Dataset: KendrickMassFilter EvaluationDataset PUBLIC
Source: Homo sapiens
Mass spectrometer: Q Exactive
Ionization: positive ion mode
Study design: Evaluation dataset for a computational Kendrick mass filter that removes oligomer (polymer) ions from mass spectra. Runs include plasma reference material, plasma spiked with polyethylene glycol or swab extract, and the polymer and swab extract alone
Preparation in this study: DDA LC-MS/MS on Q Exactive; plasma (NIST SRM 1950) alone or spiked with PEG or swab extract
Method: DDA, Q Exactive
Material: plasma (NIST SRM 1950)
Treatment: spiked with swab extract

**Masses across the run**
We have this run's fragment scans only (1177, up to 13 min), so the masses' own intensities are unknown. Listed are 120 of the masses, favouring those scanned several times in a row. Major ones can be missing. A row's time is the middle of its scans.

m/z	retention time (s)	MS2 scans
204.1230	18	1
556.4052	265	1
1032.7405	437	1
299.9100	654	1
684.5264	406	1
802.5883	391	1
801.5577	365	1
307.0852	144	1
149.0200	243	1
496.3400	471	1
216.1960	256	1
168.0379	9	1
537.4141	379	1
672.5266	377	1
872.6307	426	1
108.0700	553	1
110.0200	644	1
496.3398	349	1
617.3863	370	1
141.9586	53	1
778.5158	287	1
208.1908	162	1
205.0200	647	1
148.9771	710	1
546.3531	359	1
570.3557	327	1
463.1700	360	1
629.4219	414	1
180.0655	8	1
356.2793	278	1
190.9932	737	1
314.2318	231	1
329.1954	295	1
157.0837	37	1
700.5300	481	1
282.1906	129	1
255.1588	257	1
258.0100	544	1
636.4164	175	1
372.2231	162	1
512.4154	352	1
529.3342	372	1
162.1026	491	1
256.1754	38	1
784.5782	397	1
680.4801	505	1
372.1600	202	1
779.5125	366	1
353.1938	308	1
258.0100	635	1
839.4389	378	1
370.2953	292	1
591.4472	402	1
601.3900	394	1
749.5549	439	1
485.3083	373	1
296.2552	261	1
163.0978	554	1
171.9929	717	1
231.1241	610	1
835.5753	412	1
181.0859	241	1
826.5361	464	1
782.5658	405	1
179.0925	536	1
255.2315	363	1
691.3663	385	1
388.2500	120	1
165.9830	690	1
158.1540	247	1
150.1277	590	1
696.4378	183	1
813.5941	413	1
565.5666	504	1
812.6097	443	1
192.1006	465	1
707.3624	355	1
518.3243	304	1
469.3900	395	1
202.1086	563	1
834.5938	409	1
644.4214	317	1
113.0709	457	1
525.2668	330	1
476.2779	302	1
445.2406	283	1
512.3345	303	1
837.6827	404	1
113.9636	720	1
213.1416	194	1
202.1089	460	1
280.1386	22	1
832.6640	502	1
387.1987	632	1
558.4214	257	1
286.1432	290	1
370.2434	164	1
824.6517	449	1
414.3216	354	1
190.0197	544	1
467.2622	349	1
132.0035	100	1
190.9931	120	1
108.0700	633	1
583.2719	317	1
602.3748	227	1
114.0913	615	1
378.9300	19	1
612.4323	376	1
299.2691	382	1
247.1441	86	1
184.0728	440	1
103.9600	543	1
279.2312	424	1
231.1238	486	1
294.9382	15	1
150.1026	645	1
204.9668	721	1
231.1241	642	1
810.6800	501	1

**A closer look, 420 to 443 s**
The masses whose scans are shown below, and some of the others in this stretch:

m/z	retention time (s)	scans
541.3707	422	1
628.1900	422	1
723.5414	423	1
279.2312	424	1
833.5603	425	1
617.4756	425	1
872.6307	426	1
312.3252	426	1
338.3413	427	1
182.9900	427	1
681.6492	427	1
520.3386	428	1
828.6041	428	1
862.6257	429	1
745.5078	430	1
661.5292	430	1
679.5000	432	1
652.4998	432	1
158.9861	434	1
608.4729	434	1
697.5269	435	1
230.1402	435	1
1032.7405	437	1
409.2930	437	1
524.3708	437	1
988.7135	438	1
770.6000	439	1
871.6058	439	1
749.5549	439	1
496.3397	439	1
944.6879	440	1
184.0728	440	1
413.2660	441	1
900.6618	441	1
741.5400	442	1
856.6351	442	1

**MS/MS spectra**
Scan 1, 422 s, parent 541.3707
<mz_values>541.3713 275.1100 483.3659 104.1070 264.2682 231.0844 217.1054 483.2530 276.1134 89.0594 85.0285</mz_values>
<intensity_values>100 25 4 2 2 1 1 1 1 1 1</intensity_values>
Likely CCCCCCCCCCCCCCCCCC(=O)OCCOCCOCCOCCOCC(=O)O or a close isomer (C28H54O8, [M+Na]+). (p = 0.78). Likely class: Carboxylic acids and derivatives.
Peak formulas, by exact mass: 541.3713: precursor; 483.3659: C26H52NaO6+ (C2H2O2 lost); 275.1100: C10H20NaO7+; 231.0844: C8H16NaO6+

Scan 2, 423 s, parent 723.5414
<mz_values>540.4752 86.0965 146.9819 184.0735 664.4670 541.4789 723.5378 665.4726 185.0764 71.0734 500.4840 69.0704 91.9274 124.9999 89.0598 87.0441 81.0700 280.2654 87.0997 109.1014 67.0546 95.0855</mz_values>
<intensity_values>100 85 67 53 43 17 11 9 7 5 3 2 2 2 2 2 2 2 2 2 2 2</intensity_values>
C39H77N2NaO6P+; most likely C39H77N2O6P as [M+Na]+. No structure assigned. (p = 0.97). Likely class: Sphingolipids.
Peak formulas, by exact mass: 723.5378: precursor; 664.4670: C36H68NNaO6P+ (C3H9N lost); 540.4752: C34H63NNaO2+; 146.9819: C2H5NaO4P+; 86.0965: C5H12N+

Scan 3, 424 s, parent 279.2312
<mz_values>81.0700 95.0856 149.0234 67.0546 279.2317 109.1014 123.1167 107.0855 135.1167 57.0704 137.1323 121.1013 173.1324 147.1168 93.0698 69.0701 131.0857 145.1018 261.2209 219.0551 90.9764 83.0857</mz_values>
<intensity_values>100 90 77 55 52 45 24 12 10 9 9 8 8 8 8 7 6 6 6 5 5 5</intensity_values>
The ion is C18H31O2+. (p = 1.00). Likely class: Fatty Acyls.
Peak formulas, by exact mass: 279.2317: precursor; 261.2209: C18H29O+ (H2O lost); 147.1168: C11H15+; 145.1018: C11H13+; 137.1323: C10H17+; 135.1167: C10H15+; 131.0857: C10H11+; 123.1167: C9H15+; 121.1013: C9H13+; 109.1014: C8H13+; 107.0855: C8H11+; 95.0856: C7H11+; 93.0698: C7H9+; 83.0857: C6H11+; 81.0700: C6H9+; 69.0701: C5H9+; 67.0546: C5H7+; 57.0704: C4H9+

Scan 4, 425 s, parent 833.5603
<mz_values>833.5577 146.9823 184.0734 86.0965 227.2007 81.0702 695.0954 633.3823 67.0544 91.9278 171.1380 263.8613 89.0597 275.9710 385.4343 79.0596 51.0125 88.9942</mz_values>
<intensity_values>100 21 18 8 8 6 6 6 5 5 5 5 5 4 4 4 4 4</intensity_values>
Fragments with one fitting formula: 171.1380 C10H19O2+, 89.0597 C4H9O2+, 86.0965 C5H12N+, 81.0702 C6H9+, 67.0544 C5H7+.

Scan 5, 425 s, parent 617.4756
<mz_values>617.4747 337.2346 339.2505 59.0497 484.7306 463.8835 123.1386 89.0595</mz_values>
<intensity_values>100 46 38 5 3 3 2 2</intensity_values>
Ion formula probably C36H66NaO6+. (p = 0.68).
Peak formulas, by exact mass: 617.4747: precursor; 339.2505: C18H36NaO4+; 337.2346: C18H34NaO4+; 59.0497: C3H7O+

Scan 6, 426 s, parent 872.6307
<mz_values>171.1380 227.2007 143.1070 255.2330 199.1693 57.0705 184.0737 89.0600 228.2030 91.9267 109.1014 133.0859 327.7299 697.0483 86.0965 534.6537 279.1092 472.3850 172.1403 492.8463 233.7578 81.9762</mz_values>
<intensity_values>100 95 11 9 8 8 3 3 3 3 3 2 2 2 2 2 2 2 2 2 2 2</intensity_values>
Likely CCCCCCCCCCCC(=O)OCCOCCOCCOCCOCCOCCOCCOCCOCCOCCOCCOCCOC(=O)CCCCCCC or a close isomer (C44H86O15, [M+NH4]+). (p = 0.74).
Peak formulas, by exact mass: 227.2007: C14H27O2+; 199.1693: C12H23O2+; 171.1380: C10H19O2+; 143.1070: C8H15O2+; 57.0705: C4H9+

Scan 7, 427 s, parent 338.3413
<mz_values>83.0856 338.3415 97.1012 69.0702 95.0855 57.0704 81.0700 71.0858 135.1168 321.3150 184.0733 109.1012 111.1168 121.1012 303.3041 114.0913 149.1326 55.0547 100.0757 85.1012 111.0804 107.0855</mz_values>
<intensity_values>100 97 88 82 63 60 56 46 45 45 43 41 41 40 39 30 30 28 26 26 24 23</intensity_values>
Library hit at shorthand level: FA 22:1 amide | C22H43NO | [M+H]+. The chain is known only by its carbons and double bonds. Class: fatty acid amide.
Peak formulas, by exact mass: 338.3415: precursor; 321.3150: C22H41O+ (NH3 lost); 303.3041: C22H39+ (H2O + NH3 lost); 149.1326: C11H17+; 135.1168: C10H15+; 121.1012: C9H13+; 114.0913: C6H12NO+; 111.1168: C8H15+; 111.0804: C7H11O+; 109.1012: C8H13+; 107.0855: C8H11+; 100.0757: C5H10NO+; 97.1012: C7H13+; 95.0855: C7H11+; 85.1012: C6H13+; 83.0856: C6H11+; 81.0700: C6H9+; 71.0858: C5H11+; 69.0702: C5H9+; 57.0704: C4H9+; 55.0547: C4H7+

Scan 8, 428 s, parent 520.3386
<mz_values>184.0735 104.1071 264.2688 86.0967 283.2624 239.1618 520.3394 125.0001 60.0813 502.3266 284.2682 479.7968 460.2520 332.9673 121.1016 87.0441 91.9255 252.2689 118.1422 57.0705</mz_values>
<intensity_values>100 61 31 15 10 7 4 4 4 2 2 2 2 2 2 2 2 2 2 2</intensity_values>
Fragments are those of a lysophosphatidylcholine. Mass fits LPC 18:2, C26H50NO7P, as [M+H]+.
Peak formulas, by exact mass: 520.3394: precursor; 283.2624: C18H35O2+; 264.2688: C18H34N+; 184.0735: C5H15NO4P+; 104.1071: C5H14NO+; 86.0967: C5H12N+

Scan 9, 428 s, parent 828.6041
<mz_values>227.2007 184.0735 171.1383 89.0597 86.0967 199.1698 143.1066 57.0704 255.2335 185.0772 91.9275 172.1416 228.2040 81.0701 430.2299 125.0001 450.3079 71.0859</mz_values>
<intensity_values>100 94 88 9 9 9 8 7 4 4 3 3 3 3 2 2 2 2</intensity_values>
Fragments with one fitting formula: 171.1383 C10H19O2+, 143.1066 C8H15O2+, 89.0597 C4H9O2+, 86.0967 C5H12N+, 57.0704 C4H9+.

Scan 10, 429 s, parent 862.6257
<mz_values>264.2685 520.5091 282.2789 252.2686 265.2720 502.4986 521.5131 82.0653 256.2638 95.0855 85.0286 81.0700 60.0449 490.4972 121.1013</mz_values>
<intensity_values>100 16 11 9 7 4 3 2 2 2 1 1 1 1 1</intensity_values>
[M+H]+ of Hex2Cer 18:1;O2/16:0, C46H87NO13; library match, given at the level the spectrum supports. (dihexosylceramide).
Peak formulas, by exact mass: 520.5091: C34H66NO2+; 502.4986: C34H64NO+; 490.4972: C33H64NO+; 282.2789: C18H36NO+; 264.2685: C18H34N+; 256.2638: C16H34NO+; 252.2686: C17H34N+; 95.0855: C7H11+; 85.0286: C4H5O2+; 82.0653: C5H8N+

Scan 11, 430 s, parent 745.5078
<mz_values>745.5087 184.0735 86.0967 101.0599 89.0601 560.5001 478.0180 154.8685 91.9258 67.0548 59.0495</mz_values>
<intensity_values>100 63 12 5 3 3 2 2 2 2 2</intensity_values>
Formula candidates: C39H70N4NaO8+, score 0.15. Fragments with one fitting formula: 101.0599 C5H9O2+, 86.0967 C5H12N+.

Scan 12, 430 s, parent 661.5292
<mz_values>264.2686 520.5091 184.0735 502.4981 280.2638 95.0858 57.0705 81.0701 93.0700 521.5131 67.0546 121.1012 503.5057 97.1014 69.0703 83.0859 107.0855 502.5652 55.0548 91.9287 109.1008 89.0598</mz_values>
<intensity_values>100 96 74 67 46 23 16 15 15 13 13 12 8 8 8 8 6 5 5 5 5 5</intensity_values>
The ion is C36H74N2O6P+. (p = 1.00). Likely class: Organic phosphoric acids and derivatives.
Peak formulas, by exact mass: 520.5091: C34H66NO2+; 502.4981: C34H64NO+; 280.2638: C18H34NO+; 264.2686: C18H34N+; 184.0735: C5H15NO4P+; 121.1012: C9H13+; 109.1008: C8H13+; 107.0855: C8H11+; 97.1014: C7H13+; 95.0858: C7H11+; 93.0700: C7H9+; 83.0859: C6H11+; 81.0701: C6H9+; 69.0703: C5H9+; 67.0546: C5H7+; 57.0705: C4H9+; 55.0548: C4H7+

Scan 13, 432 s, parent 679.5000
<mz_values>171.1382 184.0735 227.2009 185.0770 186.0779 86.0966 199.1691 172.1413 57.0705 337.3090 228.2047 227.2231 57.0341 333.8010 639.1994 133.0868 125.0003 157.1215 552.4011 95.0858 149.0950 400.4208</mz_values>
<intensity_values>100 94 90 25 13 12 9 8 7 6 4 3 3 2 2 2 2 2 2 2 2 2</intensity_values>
Fragments with one fitting formula: 171.1382 C10H19O2+, 86.0966 C5H12N+, 57.0705 C4H9+.

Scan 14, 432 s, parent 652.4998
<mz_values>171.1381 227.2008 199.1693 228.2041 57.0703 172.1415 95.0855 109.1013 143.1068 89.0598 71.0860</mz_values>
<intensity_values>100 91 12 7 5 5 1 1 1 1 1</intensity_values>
[M+NH4]+ of C34H66O10; a weak lead is CCCCCCCCCCCC(=O)OCCOCCOCCOCCOCCOCCOCCOC(=O)CCCCCCC or something close to it. (p = 0.53). Likely class: Fatty Acyls.
Peak formulas, by exact mass: 227.2008: C14H27O2+; 199.1693: C12H23O2+; 171.1381: C10H19O2+; 57.0703: C4H9+

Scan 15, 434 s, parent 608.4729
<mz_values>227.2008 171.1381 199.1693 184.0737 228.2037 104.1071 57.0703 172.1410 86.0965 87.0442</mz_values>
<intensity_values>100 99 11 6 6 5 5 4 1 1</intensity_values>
[M+NH4]+ of C32H62O9; a weak lead is CCCCCCCCCCCC(=O)OCCOCCOCCOCCOCCOCCOC(=O)CCCCCCC or something close to it. (p = 0.65).
Peak formulas, by exact mass: 227.2008: C14H27O2+; 199.1693: C12H23O2+; 171.1381: C10H19O2+; 57.0703: C4H9+

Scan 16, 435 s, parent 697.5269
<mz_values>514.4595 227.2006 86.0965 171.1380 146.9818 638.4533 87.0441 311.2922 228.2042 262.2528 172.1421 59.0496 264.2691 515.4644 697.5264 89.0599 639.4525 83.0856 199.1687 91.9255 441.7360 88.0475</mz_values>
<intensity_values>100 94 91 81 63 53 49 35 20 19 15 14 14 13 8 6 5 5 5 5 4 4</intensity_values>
Losses from the precursor: C3H9N to 638.4533. Fragments with one fitting formula: 171.1380 C10H19O2+, 89.0599 C4H9O2+, 87.0441 C4H7O2+, 86.0965 C5H12N+, 59.0496 C3H7O+.

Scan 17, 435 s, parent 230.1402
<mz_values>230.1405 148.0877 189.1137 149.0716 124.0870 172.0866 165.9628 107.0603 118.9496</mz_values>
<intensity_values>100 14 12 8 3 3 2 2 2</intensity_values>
Ion formula probably C12H16N5+. (p = 0.81). Likely class: Diazines.
Peak formulas, by exact mass: 230.1405: precursor; 189.1137: C10H13N4+ (C2H3N lost); 172.0866: C10H10N3+ (C2H6N2 lost); 148.0877: C8H10N3+ (C4H6N2 lost); 124.0870: C6H10N3+; 107.0603: C6H7N2+

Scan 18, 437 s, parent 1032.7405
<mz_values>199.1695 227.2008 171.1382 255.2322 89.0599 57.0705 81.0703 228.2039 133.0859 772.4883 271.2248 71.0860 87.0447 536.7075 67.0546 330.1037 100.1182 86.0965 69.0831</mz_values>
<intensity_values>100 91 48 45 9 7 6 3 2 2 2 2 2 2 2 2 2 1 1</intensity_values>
Fragments with one fitting formula: 171.1382 C10H19O2+, 89.0599 C4H9O2+, 81.0703 C6H9+.

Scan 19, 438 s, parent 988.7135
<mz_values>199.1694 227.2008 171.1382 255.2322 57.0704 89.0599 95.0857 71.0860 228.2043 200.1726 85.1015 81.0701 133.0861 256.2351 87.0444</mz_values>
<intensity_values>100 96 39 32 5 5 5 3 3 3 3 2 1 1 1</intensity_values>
C50H102NO17+; most likely C50H98O17 as [M+NH4]+. No structure assigned. (p = 0.75).
Peak formulas, by exact mass: 255.2322: C16H31O2+; 227.2008: C14H27O2+; 199.1694: C12H23O2+; 171.1382: C10H19O2+; 95.0857: C7H11+; 89.0599: C4H9O2+; 57.0704: C4H9+
Structure candidates for C50H98O17 [M+NH4]+, most likely first: CCCCCCCCCCCC(=O)OCCOCCOCCOCCOCCOCCOCCOCCOCCOCCOCCOCCOCCOCCOC(=O)CCCCCCCCC (in silico) 0.16; something else 0.84

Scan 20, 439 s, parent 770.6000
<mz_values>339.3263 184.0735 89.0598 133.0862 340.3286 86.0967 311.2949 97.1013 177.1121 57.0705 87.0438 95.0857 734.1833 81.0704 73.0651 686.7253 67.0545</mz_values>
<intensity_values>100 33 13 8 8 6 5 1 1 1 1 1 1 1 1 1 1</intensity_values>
Fragments with one fitting formula: 133.0862 C6H13O3+, 89.0598 C4H9O2+, 86.0967 C5H12N+.

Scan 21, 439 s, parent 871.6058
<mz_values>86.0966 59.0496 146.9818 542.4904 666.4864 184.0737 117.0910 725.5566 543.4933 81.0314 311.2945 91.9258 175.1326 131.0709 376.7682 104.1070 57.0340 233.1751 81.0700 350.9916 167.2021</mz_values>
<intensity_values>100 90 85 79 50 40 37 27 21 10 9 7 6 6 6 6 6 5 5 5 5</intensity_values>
Fragments with one fitting formula: 131.0709 C6H11O3+, 117.0910 C6H13O2+, 104.1070 C5H14NO+, 86.0966 C5H12N+, 81.0700 C6H9+, 59.0496 C3H7O+, 57.0340 C3H5O+.

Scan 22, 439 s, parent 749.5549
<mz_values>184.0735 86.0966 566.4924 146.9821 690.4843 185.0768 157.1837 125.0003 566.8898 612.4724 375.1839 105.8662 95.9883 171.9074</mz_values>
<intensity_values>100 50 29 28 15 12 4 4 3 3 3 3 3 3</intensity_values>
The ion is C41H79N2NaO6P+. (p = 0.98). Likely class: Sphingolipids.
Peak formulas, by exact mass: 690.4843: C38H70NNaO6P+ (C3H9N lost); 146.9821: C2H5NaO4P+; 86.0966: C5H12N+

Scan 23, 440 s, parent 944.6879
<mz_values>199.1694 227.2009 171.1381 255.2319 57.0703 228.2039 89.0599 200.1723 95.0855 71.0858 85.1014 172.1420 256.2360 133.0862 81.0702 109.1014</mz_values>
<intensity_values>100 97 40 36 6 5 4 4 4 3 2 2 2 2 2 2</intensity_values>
C48H98NO16+; most likely C48H94O16 as [M+NH4]+. No structure assigned. (p = 0.88). Likely class: Glycerolipids.
Peak formulas, by exact mass: 255.2319: C16H31O2+; 227.2009: C14H27O2+; 199.1694: C12H23O2+; 171.1381: C10H19O2+; 89.0599: C4H9O2+; 57.0703: C4H9+
Structure candidates for C48H94O16 [M+NH4]+, most likely first: CCCCCCCCCCCCCC(=O)OCCOCCOCCOCCOCCOCCOCCOCCOCCOCCOCCOCCOCCOC(=O)CCCCCCC (in silico) 0.11; CCCCCCCCCCCC(=O)OCCOCCOCCOCCOCCOCCOCCOCCOCCOCCOCCOCCOCCOC(=O)CCCCCCCCC (in silico) 0.10; something else 0.79

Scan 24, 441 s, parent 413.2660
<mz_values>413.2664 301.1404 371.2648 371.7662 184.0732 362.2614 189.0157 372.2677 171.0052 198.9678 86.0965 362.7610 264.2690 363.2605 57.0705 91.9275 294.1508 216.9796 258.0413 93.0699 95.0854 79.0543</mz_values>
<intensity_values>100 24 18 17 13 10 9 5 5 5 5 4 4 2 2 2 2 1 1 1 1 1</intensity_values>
Fragments with one fitting formula: 86.0965 C5H12N+, 57.0705 C4H9+.

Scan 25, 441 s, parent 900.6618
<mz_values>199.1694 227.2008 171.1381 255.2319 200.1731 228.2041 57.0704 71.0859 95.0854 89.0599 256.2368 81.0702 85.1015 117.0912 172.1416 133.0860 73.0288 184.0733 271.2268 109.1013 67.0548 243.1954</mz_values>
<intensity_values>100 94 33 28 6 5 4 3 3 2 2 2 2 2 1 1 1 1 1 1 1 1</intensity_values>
C46H94NO15+; most likely C46H90O15 as [M+NH4]+. No structure assigned. (p = 0.97). Likely class: Glycerolipids.
Peak formulas, by exact mass: 255.2319: C16H31O2+; 227.2008: C14H27O2+; 199.1694: C12H23O2+; 171.1381: C10H19O2+; 57.0704: C4H9+
Structure candidates for C46H90O15 [M+NH4]+, most likely first: CCCCCCCCCCCC(=O)OCCOCCOCCOCCOCCOCCOCCOCCOCCOCCOCCOCCOC(=O)CCCCCCCCC 0.48; CCCCCCCCCCCCCC(=O)OCCOCCOCCOCCOCCOCCOCCOCCOCCOCCOCCOCCOC(=O)CCCCCCC (in silico) 0.08; something else 0.44

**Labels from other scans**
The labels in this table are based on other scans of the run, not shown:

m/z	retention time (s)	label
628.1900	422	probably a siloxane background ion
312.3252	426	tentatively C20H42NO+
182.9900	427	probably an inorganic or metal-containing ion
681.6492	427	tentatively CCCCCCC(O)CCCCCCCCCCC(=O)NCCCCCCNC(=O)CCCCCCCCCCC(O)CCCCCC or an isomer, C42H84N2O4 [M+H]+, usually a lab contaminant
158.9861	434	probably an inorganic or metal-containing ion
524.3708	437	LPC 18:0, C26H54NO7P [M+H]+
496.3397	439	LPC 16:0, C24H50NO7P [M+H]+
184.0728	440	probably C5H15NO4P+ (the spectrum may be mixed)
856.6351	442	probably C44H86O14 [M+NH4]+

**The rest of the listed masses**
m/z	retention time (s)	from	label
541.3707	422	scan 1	likely CCCCCCCCCCCCCCCCCC(=O)OCCOCCOCCOCCOCC(=O)O or an isomer, C28H54O8 [M+Na]+, usually a lab contaminant
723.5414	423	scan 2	probably C39H77N2O6P [M+Na]+
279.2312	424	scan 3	C18H31O2+
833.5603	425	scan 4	unlabelled
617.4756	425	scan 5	tentatively C36H66NaO6+
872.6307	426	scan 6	likely CCCCCCCCCCCC(=O)OCCOCCOCCOCCOCCOCCOCCOCCOCCOCCOCCOCCOC(=O)CCCCCCC or an isomer, C44H86O15 [M+NH4]+, usually a lab contaminant
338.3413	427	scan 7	putatively FA 22:1 amide, C22H43NO [M+H]+, usually a lab contaminant
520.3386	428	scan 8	LPC 18:2, C26H50NO7P [M+H]+
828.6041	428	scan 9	unlabelled
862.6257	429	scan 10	putatively Hex2Cer 18:1;O2/16:0, C46H87NO13 [M+H]+
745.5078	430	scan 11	unlabelled
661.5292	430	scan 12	C36H74N2O6P+
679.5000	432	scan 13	unlabelled
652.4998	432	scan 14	tentatively CCCCCCCCCCCC(=O)OCCOCCOCCOCCOCCOCCOCCOC(=O)CCCCCCC or an isomer, C34H66O10 [M+NH4]+, usually a lab contaminant
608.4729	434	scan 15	tentatively CCCCCCCCCCCC(=O)OCCOCCOCCOCCOCCOCCOC(=O)CCCCCCC or an isomer, C32H62O9 [M+NH4]+, usually a lab contaminant
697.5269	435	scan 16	unlabelled
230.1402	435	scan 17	tentatively C12H16N5+
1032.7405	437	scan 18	unlabelled
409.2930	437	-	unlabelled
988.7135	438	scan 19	probably C50H98O17 [M+NH4]+
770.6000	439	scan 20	unlabelled
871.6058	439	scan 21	unlabelled
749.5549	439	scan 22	C41H79N2NaO6P+
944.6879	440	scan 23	probably C48H94O16 [M+NH4]+
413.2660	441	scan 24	unlabelled
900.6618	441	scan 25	probably C46H90O15 [M+NH4]+
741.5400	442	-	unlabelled